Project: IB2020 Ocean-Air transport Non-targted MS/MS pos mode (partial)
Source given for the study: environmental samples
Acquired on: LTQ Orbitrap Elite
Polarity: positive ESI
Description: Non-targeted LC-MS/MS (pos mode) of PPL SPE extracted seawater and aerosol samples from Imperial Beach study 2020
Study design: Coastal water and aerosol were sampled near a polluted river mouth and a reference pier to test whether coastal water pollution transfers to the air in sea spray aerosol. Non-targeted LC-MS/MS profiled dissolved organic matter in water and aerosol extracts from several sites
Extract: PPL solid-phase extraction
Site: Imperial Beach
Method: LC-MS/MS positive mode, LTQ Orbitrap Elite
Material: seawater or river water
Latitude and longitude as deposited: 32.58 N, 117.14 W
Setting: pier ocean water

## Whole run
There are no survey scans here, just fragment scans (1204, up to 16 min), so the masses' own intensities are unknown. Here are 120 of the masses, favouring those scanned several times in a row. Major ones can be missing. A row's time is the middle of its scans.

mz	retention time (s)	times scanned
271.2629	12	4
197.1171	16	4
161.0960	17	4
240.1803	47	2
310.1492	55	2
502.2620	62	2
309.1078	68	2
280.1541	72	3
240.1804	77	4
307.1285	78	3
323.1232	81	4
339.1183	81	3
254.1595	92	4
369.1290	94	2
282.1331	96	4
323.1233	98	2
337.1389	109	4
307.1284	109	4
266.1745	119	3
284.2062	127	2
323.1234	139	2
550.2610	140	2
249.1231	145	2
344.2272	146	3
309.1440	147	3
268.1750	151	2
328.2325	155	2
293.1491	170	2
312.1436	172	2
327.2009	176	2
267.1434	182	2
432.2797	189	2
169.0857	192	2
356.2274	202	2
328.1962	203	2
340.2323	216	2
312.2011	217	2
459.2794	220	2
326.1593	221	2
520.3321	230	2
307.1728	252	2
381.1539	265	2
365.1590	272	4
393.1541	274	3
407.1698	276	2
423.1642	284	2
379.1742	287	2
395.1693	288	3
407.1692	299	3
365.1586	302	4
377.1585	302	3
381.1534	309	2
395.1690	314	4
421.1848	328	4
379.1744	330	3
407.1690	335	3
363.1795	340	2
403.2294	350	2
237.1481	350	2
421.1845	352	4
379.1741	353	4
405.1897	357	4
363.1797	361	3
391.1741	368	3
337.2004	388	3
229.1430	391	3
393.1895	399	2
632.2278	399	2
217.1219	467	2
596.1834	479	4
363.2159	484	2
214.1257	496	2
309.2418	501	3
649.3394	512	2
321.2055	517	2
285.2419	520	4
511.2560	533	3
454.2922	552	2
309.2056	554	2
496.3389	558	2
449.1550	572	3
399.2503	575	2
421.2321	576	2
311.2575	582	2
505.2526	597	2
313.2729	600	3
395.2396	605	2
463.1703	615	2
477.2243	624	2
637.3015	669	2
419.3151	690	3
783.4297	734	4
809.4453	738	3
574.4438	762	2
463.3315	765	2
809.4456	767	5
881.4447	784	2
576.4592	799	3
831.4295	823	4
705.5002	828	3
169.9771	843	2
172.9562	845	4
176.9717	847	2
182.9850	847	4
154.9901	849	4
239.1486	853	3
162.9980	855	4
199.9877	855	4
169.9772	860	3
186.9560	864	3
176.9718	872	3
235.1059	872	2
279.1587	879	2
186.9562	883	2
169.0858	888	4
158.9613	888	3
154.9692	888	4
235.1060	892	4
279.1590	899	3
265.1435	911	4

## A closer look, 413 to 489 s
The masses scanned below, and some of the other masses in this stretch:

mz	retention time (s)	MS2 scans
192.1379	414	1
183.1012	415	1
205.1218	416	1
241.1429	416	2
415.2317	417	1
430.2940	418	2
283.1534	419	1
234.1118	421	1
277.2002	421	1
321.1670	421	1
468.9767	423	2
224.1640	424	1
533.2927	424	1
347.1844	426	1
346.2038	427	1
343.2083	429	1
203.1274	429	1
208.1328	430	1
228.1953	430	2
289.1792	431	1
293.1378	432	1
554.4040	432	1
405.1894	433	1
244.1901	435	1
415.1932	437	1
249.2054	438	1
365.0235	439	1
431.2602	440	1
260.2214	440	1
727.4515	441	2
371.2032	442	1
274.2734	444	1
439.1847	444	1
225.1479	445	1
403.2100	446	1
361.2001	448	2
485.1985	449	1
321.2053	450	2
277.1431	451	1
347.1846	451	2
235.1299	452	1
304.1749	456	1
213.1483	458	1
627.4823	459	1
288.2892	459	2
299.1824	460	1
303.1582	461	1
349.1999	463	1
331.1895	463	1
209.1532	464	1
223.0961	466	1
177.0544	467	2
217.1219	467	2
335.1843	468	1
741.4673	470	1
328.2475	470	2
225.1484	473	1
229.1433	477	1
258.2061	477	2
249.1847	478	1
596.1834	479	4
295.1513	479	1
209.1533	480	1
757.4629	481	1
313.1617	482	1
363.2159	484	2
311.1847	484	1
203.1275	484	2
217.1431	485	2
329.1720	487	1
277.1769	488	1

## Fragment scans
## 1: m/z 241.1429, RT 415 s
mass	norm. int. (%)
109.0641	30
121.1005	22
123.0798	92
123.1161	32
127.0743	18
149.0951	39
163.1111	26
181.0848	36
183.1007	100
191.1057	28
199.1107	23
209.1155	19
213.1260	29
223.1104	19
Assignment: C13H21O4+; most likely C13H20O4 as [M+H]+. No structure assigned. Confidence 0.87.
Fragment ions:
  m/z 209.1155 C12H17O3+
  m/z 191.1057 C12H15O2+
  m/z 183.1007 C10H15O3+
  m/z 181.0848 C10H13O3+
  m/z 163.1111 C11H15O+
  m/z 149.0951 C10H13O+
  m/z 127.0743 C7H11O2+
  m/z 123.1161 C9H15+
  m/z 123.0798 C8H11O+
  m/z 121.1005 C9H13+
  m/z 109.0641 C7H9O+

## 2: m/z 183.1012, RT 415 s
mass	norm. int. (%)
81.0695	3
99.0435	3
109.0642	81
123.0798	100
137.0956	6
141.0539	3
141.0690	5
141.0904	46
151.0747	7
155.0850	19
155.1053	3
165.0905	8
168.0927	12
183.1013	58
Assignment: Ion formula C10H15O3+; adduct and structure open. Confidence 1.00.
Fragment ions:
  m/z 183.1013 C10H15O3+ precursor
  m/z 165.0905 C10H13O2+
  m/z 151.0747 C9H11O2+
  m/z 141.0904 C8H13O2+
  m/z 137.0956 C9H13O+
  m/z 123.0798 C8H11O+
  m/z 109.0642 C7H9O+

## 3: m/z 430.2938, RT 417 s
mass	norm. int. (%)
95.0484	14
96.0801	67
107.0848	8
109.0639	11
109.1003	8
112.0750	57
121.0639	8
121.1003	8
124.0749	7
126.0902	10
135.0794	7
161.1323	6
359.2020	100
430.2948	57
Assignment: Ion formula C26H40NO4+; adduct and structure open. This scan alone may not settle the call. Confidence 0.96.
Fragment ions:
  m/z 430.2948 C26H40NO4+ precursor
  m/z 161.1323 C12H17+
  m/z 135.0794 C9H11O+
  m/z 126.0902 C7H12NO+
  m/z 124.0749 C7H10NO+
  m/z 121.1003 C9H13+
  m/z 121.0639 C8H9O+
  m/z 112.0750 C6H10NO+
  m/z 109.1003 C8H13+
  m/z 109.0639 C7H9O+
  m/z 107.0848 C8H11+
  m/z 96.0801 C6H10N+
  m/z 95.0484 C6H7O+

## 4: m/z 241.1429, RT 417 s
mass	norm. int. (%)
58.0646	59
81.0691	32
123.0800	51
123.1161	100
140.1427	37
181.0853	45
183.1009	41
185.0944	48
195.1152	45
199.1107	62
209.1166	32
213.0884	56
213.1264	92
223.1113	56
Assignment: Best ion formula, uncertain: C13H21O4+. This scan alone may not settle the call.

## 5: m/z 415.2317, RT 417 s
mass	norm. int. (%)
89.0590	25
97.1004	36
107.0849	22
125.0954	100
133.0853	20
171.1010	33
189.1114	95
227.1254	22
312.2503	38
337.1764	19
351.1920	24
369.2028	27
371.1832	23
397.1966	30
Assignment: Ion formula C21H35O8+; adduct and structure open. This scan alone may not settle the call. Confidence 0.92.
Fragment ions:
  m/z 189.1114 C9H17O4+
  m/z 171.1010 C9H15O3+
  m/z 133.0853 C6H13O3+
  m/z 125.0954 C8H13O+
  m/z 107.0849 C8H11+
  m/z 97.1004 C7H13+
  m/z 89.0590 C4H9O2+

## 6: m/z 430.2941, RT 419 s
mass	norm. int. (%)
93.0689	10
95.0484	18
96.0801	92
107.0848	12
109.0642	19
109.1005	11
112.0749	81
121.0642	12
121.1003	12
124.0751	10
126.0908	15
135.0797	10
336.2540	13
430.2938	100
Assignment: Ion formula C26H40NO4+; adduct and structure open. Confidence 1.00.
Fragment ions:
  m/z 430.2938 C26H40NO4+ precursor
  m/z 135.0797 C9H11O+
  m/z 126.0908 C7H12NO+
  m/z 124.0751 C7H10NO+
  m/z 121.1003 C9H13+
  m/z 121.0642 C8H9O+
  m/z 112.0749 C6H10NO+
  m/z 109.1005 C8H13+
  m/z 109.0642 C7H9O+
  m/z 107.0848 C8H11+
  m/z 96.0801 C6H10N+
  m/z 95.0484 C6H7O+
  m/z 93.0689 C7H9+

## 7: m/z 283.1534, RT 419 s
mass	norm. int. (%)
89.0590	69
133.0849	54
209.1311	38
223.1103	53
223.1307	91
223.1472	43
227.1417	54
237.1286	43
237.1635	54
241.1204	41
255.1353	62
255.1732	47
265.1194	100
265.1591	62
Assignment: C15H23O5+; most likely C15H22O5 as [M+H]+. No structure assigned.

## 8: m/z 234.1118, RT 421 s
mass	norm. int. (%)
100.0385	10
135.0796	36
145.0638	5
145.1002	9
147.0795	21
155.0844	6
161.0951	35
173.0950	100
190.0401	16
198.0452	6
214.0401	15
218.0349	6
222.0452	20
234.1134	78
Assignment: Formula candidates: C13H16NO3+, score 0.73. If right, neutral C13H15NO3, [M+H]+. Under C13H16NO3+: fragments: 173.0950 C12H13O+, 161.0951 C11H13O+, 155.0844 C12H11+, 147.0795 C10H11O+, 145.1002 C11H13+, 145.0638 C10H9O+, 135.0796 C9H11O+, 100.0385 C4H6NO2+. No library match. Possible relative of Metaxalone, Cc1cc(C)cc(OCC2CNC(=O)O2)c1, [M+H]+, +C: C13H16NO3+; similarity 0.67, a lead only.

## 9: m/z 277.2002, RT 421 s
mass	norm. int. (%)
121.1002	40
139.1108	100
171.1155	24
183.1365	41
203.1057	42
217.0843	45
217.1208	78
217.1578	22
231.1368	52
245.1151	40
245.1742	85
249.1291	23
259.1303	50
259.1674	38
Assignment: Best ion formula, uncertain: C14H29O5+.

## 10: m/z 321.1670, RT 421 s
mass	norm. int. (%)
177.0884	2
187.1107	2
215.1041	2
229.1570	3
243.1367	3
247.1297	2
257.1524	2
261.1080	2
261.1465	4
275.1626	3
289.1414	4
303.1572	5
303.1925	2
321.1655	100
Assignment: Best ion formula, uncertain: C16H26NaO5+. This scan alone may not settle the call. Confidence 0.70.
Fragment ions:
  m/z 321.1655 C16H26NaO5+ precursor
  m/z 261.1465 C16H21O3+
  m/z 261.1080 C13H18NaO4+
  m/z 247.1297 C13H20NaO3+
  m/z 243.1367 C16H19O2+
  m/z 229.1570 C16H21O+
  m/z 187.1107 C13H15O+
  m/z 177.0884 C9H14NaO2+

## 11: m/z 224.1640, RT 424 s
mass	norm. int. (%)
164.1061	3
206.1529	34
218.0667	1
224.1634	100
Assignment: Ion formula C13H22NO2+; adduct and structure open. Confidence 1.00.
Fragment ions:
  m/z 224.1634 C13H22NO2+ precursor
  m/z 206.1529 C13H20NO+
  m/z 164.1061 C10H14NO+

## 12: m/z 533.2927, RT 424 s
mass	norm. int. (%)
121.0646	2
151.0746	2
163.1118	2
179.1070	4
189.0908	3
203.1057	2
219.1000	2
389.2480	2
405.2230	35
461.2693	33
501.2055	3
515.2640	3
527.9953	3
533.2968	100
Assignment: Low-mass fragments fit 121.0646 C8H9O+. No confident formula. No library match.

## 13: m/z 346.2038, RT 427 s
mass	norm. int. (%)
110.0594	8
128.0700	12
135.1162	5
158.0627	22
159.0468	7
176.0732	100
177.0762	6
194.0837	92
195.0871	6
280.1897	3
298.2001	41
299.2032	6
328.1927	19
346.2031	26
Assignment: Best ion formula, uncertain: C17H32NO4S+. Confidence 0.87.
Fragment ions:
  m/z 346.2031 C17H32NO4S+ precursor
  m/z 328.1927 C17H30NO3S+
  m/z 298.2001 C16H28NO4+
  m/z 194.0837 C7H16NO3S+
  m/z 176.0732 C7H14NO2S+
  m/z 159.0468 C7H11O2S+
  m/z 158.0627 C7H12NOS+
  m/z 135.1162 C10H15+
  m/z 128.0700 C6H10NO2+
  m/z 110.0594 C6H8NO+

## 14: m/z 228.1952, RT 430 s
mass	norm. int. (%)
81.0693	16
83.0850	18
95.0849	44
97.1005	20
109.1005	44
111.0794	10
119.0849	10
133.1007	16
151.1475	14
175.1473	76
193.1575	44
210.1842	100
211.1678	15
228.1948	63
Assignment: Ion formula C13H26NO2+; adduct and structure open. Confidence 1.00. Likely class: Fatty Acyls.
Fragment ions:
  m/z 228.1948 C13H26NO2+ precursor
  m/z 211.1678 C13H23O2+
  m/z 210.1842 C13H24NO+
  m/z 193.1575 C13H21O+
  m/z 175.1473 C13H19+
  m/z 151.1475 C11H19+
  m/z 133.1007 C10H13+
  m/z 119.0849 C9H11+
  m/z 111.0794 C7H11O+
  m/z 109.1005 C8H13+
  m/z 97.1005 C7H13+
  m/z 95.0849 C7H11+
  m/z 83.0850 C6H11+
  m/z 81.0693 C6H9+

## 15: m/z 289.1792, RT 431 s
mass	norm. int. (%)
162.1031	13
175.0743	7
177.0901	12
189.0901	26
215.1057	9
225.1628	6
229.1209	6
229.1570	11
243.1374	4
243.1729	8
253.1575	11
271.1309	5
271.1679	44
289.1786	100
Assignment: Ion formula C18H25O3+; adduct and structure open. Confidence 0.99.
Fragment ions:
  m/z 289.1786 C18H25O3+ precursor
  m/z 271.1679 C18H23O2+
  m/z 253.1575 C18H21O+
  m/z 243.1729 C17H23O+
  m/z 243.1374 C16H19O2+
  m/z 229.1570 C16H21O+
  m/z 229.1209 C15H17O2+
  m/z 225.1628 C17H21+
  m/z 215.1057 C14H15O2+
  m/z 189.0901 C12H13O2+
  m/z 177.0901 C11H13O2+
  m/z 175.0743 C11H11O2+
  m/z 162.1031 C11H14O+•

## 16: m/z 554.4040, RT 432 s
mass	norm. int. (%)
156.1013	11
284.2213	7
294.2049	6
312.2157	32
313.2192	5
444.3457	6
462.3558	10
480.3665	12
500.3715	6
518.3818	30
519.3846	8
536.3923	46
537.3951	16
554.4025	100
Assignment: C31H56NO7+; most likely C31H55NO7 as [M+H]+. No structure assigned. Confidence 0.75.
Fragment ions:
  m/z 554.4025 C31H56NO7+ precursor
  m/z 536.3923 C31H54NO6+
  m/z 518.3818 C31H52NO5+
  m/z 500.3715 C31H50NO4+
  m/z 480.3665 C28H50NO5+
  m/z 462.3558 C28H48NO4+
  m/z 444.3457 C28H46NO3+
  m/z 312.2157 C17H30NO4+
  m/z 294.2049 C17H28NO3+
  m/z 284.2213 C16H30NO3+
  m/z 156.1013 C8H14NO2+

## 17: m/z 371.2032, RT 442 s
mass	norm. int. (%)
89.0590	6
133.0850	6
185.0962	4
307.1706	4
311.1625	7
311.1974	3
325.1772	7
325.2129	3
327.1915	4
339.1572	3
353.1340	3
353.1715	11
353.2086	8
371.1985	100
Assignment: Low-mass fragments fit 133.0850 C6H13O3+, 89.0590 C4H9O2+. No confident formula. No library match.

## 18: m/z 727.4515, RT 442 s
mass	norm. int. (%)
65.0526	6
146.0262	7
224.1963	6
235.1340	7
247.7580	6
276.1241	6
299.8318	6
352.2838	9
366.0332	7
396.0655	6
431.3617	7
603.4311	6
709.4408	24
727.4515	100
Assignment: Best ion formula, uncertain: C41H63N2O9+. This scan alone may not settle the call.

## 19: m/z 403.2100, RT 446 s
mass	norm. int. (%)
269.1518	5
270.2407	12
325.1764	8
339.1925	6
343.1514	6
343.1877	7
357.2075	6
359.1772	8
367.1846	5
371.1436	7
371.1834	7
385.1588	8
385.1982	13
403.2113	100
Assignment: Best ion formula, uncertain: C23H31O6+. Confidence 0.81.
Fragment ions:
  m/z 403.2113 C23H31O6+ precursor
  m/z 385.1982 C23H29O5+
  m/z 371.1834 C22H27O5+
  m/z 343.1877 C21H27O4+
  m/z 343.1514 C20H23O5+
  m/z 339.1925 C22H27O3+
  m/z 269.1518 C18H21O2+

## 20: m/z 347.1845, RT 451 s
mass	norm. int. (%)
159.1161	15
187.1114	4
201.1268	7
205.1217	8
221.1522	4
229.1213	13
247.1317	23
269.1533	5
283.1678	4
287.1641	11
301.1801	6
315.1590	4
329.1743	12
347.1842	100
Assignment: Ion formula C20H27O5+; adduct and structure open. Confidence 0.99.
Fragment ions:
  m/z 347.1842 C20H27O5+ precursor
  m/z 329.1743 C20H25O4+
  m/z 283.1678 C19H23O2+
  m/z 247.1317 C15H19O3+
  m/z 229.1213 C15H17O2+
  m/z 221.1522 C14H21O2+
  m/z 205.1217 C13H17O2+
  m/z 201.1268 C14H17O+
  m/z 187.1114 C13H15O+
  m/z 159.1161 C12H15+

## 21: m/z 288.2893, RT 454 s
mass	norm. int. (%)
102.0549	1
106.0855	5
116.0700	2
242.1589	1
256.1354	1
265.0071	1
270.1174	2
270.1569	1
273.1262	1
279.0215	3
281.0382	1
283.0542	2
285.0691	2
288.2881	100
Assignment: Ion formula C17H38NO2+; adduct and structure open.

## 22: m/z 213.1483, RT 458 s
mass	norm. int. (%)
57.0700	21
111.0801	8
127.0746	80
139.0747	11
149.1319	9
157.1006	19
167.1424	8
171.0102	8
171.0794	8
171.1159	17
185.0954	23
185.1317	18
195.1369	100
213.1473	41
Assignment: Ion formula C12H21O3+; adduct and structure open. Confidence 1.00.
Fragment ions:
  m/z 213.1473 C12H21O3+ precursor
  m/z 195.1369 C12H19O2+
  m/z 167.1424 C11H19O+
  m/z 149.1319 C11H17+
  m/z 139.0747 C8H11O2+
  m/z 127.0746 C7H11O2+
  m/z 111.0801 C7H11O+
  m/z 57.0700 C4H9+

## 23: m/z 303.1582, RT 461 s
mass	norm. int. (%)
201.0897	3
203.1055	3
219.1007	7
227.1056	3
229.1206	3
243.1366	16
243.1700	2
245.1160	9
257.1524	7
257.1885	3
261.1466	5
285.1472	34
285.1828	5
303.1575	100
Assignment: Ion formula C18H23O4+; adduct and structure open. Confidence 1.00.
Fragment ions:
  m/z 303.1575 C18H23O4+ precursor
  m/z 285.1472 C18H21O3+
  m/z 261.1466 C16H21O3+
  m/z 257.1524 C17H21O2+
  m/z 245.1160 C15H17O3+
  m/z 243.1366 C16H19O2+
  m/z 229.1206 C15H17O2+
  m/z 227.1056 C15H15O2+
  m/z 219.1007 C13H15O3+
  m/z 203.1055 C13H15O2+
  m/z 201.0897 C13H13O2+

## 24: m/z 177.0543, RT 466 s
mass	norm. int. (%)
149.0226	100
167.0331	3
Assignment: Ion formula C10H9O3+; adduct and structure open. Confidence 0.97.
Fragment ions:
  m/z 149.0226 C8H5O3+

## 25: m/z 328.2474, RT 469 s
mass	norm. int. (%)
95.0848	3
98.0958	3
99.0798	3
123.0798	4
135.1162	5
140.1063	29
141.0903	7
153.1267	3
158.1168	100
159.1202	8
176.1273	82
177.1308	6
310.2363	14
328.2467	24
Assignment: C18H33NO4, [M+H]+, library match (level 2). SMILES CC(C)CC1NC(=O)CCCCCCCC(C)OC(=O)CC1O.
Fragment ions:
  m/z 328.2467 C18H34NO4+ precursor
  m/z 310.2363 C18H32NO3+
  m/z 176.1273 C8H18NO3+
  m/z 158.1168 C8H16NO2+
  m/z 140.1063 C8H14NO+
  m/z 135.1162 C10H15+
  m/z 123.0798 C8H11O+

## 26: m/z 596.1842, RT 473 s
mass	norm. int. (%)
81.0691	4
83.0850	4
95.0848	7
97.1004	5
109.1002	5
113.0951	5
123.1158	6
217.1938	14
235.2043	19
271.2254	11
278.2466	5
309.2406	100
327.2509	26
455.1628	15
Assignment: Mass differences fit C2H8NO4P to 455.1628. Low-mass fragments fit 123.1158 C9H15+, 95.0848 C7H11+. No confident formula. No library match.

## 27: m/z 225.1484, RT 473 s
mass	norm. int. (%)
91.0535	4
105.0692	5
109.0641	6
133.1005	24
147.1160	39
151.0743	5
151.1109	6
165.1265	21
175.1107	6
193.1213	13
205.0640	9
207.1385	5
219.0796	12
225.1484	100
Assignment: C13H21O3+; most likely C13H20O3 as [M+H]+. No structure assigned. Confidence 0.96.
Ranked candidates for C13H20O3 [M+H]+:
  Methyl jasmonate, CCC=CCC1C(=O)CCC1CC(=O)OC: 21%
  none of these: 79%
Fragment ions:
  m/z 225.1484 C13H21O3+ precursor
  m/z 193.1213 C12H17O2+
  m/z 175.1107 C12H15O+
  m/z 165.1265 C11H17O+
  m/z 151.1109 C10H15O+
  m/z 151.0743 C9H11O2+
  m/z 147.1160 C11H15+
  m/z 133.1005 C10H13+
  m/z 109.0641 C7H9O+
  m/z 105.0692 C8H9+
  m/z 91.0535 C7H7+

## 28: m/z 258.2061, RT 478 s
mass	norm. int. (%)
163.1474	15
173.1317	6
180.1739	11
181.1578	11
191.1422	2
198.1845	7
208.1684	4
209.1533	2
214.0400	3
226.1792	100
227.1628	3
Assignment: C14H28NO3+; most likely C14H27NO3 as [M+H]+. No structure assigned. Confidence 0.98. Likely class: Fatty Acyls.
Ranked candidates for C14H27NO3 [M+H]+:
  COC(=O)CCCCCCCCCCCC(N)=O (in silico): 8%
  14-amino-14-oxotetradecanoic acid, NC(=O)CCCCCCCCCCCCC(=O)O (in silico): 3%
  none of these: 89%
Fragment ions:
  m/z 226.1792 C13H24NO2+
  m/z 198.1845 C12H24NO+
  m/z 181.1578 C12H21O+
  m/z 180.1739 C12H22N+
  m/z 173.1317 C13H17+
  m/z 163.1474 C12H19+

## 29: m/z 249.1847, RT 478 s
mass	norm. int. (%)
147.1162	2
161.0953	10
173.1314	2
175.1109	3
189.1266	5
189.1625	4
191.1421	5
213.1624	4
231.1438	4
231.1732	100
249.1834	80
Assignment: C16H25O2+; most likely C16H24O2 as [M+H]+. No structure assigned. Confidence 0.98.
Ranked candidates for C16H24O2 [M+H]+:
  CC1=C2CC3CC(CO)C(C)C2(CC1=O)C3(C)C: 13%
  CCCC1CCC2=C(CCC3(C)C2=CCC3O)O1: 8%
  CC1(C)CCCC2(C)C1=CC(=O)C1(C)OCCC21: 4%
  none of these: 75%
Fragment ions:
  m/z 249.1834 C16H25O2+ precursor
  m/z 231.1732 C16H23O+
  m/z 213.1624 C16H21+
  m/z 191.1421 C13H19O+
  m/z 189.1266 C13H17O+
  m/z 161.0953 C11H13O+

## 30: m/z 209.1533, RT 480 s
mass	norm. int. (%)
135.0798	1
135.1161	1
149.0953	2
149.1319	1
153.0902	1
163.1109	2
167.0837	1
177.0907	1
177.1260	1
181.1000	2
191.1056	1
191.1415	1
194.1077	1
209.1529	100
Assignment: C13H21O2+; most likely C13H20O2 as [M+H]+. No structure assigned. Confidence 0.76.
Fragment ions:
  m/z 209.1529 C13H21O2+ precursor
  m/z 191.1415 C13H19O+
  m/z 177.1260 C12H17O+
  m/z 163.1109 C11H15O+
  m/z 153.0902 C9H13O2+
  m/z 149.1319 C11H17+
  m/z 149.0953 C10H13O+
  m/z 135.1161 C10H15+
  m/z 135.0798 C9H11O+

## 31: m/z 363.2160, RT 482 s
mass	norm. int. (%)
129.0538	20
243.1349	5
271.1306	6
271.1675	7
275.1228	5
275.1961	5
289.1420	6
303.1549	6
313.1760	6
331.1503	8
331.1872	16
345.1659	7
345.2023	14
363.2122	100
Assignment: Low-mass fragments fit 129.0538 C6H9O3+. No confident formula. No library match.

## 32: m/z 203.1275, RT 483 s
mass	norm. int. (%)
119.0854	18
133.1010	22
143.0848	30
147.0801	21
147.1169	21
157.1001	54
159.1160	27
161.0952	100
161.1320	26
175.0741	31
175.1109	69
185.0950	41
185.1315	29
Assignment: Best ion formula, uncertain: C10H19O4+. Possibly formed in the source.

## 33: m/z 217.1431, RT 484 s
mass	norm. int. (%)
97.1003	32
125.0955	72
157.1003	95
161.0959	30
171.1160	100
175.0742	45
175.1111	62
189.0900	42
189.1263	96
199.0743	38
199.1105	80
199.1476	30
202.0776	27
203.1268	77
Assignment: C11H21O4+; most likely C11H20O4 as [M+H]+. No structure assigned.

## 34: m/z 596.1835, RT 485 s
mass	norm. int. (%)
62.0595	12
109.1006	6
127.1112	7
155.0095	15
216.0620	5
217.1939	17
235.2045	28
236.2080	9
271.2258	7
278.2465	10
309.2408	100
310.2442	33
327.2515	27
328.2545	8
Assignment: Low-mass fragments fit 127.1112 C8H15O+, 109.1006 C8H13+, 62.0595 C2H8NO+. No confident formula. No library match.

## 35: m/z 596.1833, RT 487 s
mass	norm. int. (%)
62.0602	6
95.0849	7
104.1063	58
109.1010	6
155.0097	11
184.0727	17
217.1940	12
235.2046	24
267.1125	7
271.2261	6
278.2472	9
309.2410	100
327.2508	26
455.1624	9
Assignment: Low-mass fragments fit 109.1010 C8H13+, 104.1063 C5H14NO+, 95.0849 C7H11+, 62.0602 C2H8NO+. No confident formula. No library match.

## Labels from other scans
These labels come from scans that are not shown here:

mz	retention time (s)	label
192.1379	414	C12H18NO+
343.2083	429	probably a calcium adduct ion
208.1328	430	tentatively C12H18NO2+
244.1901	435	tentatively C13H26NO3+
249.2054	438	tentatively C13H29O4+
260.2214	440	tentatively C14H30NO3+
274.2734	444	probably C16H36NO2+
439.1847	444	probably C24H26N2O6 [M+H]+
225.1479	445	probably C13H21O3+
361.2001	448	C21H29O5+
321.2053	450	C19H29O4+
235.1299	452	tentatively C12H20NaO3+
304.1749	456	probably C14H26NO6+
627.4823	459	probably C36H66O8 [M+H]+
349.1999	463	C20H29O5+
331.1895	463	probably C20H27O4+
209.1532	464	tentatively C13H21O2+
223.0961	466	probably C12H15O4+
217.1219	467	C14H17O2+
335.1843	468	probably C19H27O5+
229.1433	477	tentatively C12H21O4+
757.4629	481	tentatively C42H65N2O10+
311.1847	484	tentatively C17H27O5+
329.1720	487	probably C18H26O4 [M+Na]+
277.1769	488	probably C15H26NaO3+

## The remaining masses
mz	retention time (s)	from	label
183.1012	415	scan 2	C10H15O3+
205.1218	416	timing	probably [M+H-2H2O]+ of the molecule that gives 241.1429 (C13H20O4)
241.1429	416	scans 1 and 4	probably C13H20O4 [M+H]+
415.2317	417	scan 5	probably C21H35O8+
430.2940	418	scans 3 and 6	probably C26H40NO4+
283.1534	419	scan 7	probably C15H22O5 [M+H]+
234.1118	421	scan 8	no label
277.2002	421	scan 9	tentatively C14H29O5+
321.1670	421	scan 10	tentatively C16H26NaO5+
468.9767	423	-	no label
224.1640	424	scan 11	C13H22NO2+
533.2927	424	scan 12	no label
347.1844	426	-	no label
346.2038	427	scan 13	tentatively C17H32NO4S+
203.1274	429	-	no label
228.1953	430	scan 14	C13H26NO2+
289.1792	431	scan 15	C18H25O3+
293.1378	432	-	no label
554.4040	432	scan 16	probably C31H55NO7 [M+H]+
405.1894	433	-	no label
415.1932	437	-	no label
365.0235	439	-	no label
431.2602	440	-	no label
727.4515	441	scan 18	tentatively C41H63N2O9+
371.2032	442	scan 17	no label
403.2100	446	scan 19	tentatively C23H31O6+
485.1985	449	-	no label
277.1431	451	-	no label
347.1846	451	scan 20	C20H27O5+
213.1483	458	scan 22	C12H21O3+
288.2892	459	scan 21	probably C17H38NO2+
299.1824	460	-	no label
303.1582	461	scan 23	C18H23O4+
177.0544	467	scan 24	C10H9O3+
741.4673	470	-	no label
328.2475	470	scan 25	putatively CC(C)CC1NC(=O)CCCCCCCC(C)OC(=O)CC1O, C18H33NO4 [M+H]+
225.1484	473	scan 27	probably C13H20O3 [M+H]+
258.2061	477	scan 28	probably C14H27NO3 [M+H]+
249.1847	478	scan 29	probably C16H24O2 [M+H]+
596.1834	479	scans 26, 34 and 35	no label
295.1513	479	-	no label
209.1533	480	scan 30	probably C13H20O2 [M+H]+
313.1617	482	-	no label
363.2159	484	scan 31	no label
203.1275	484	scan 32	tentatively C10H19O4+
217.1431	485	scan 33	probably C11H20O4 [M+H]+

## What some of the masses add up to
- At 416 s, 2 masses probably come from one molecule, C13H20O4: 241.1429 [M+H]+ and 205.1218 [M+H-2H2O]+.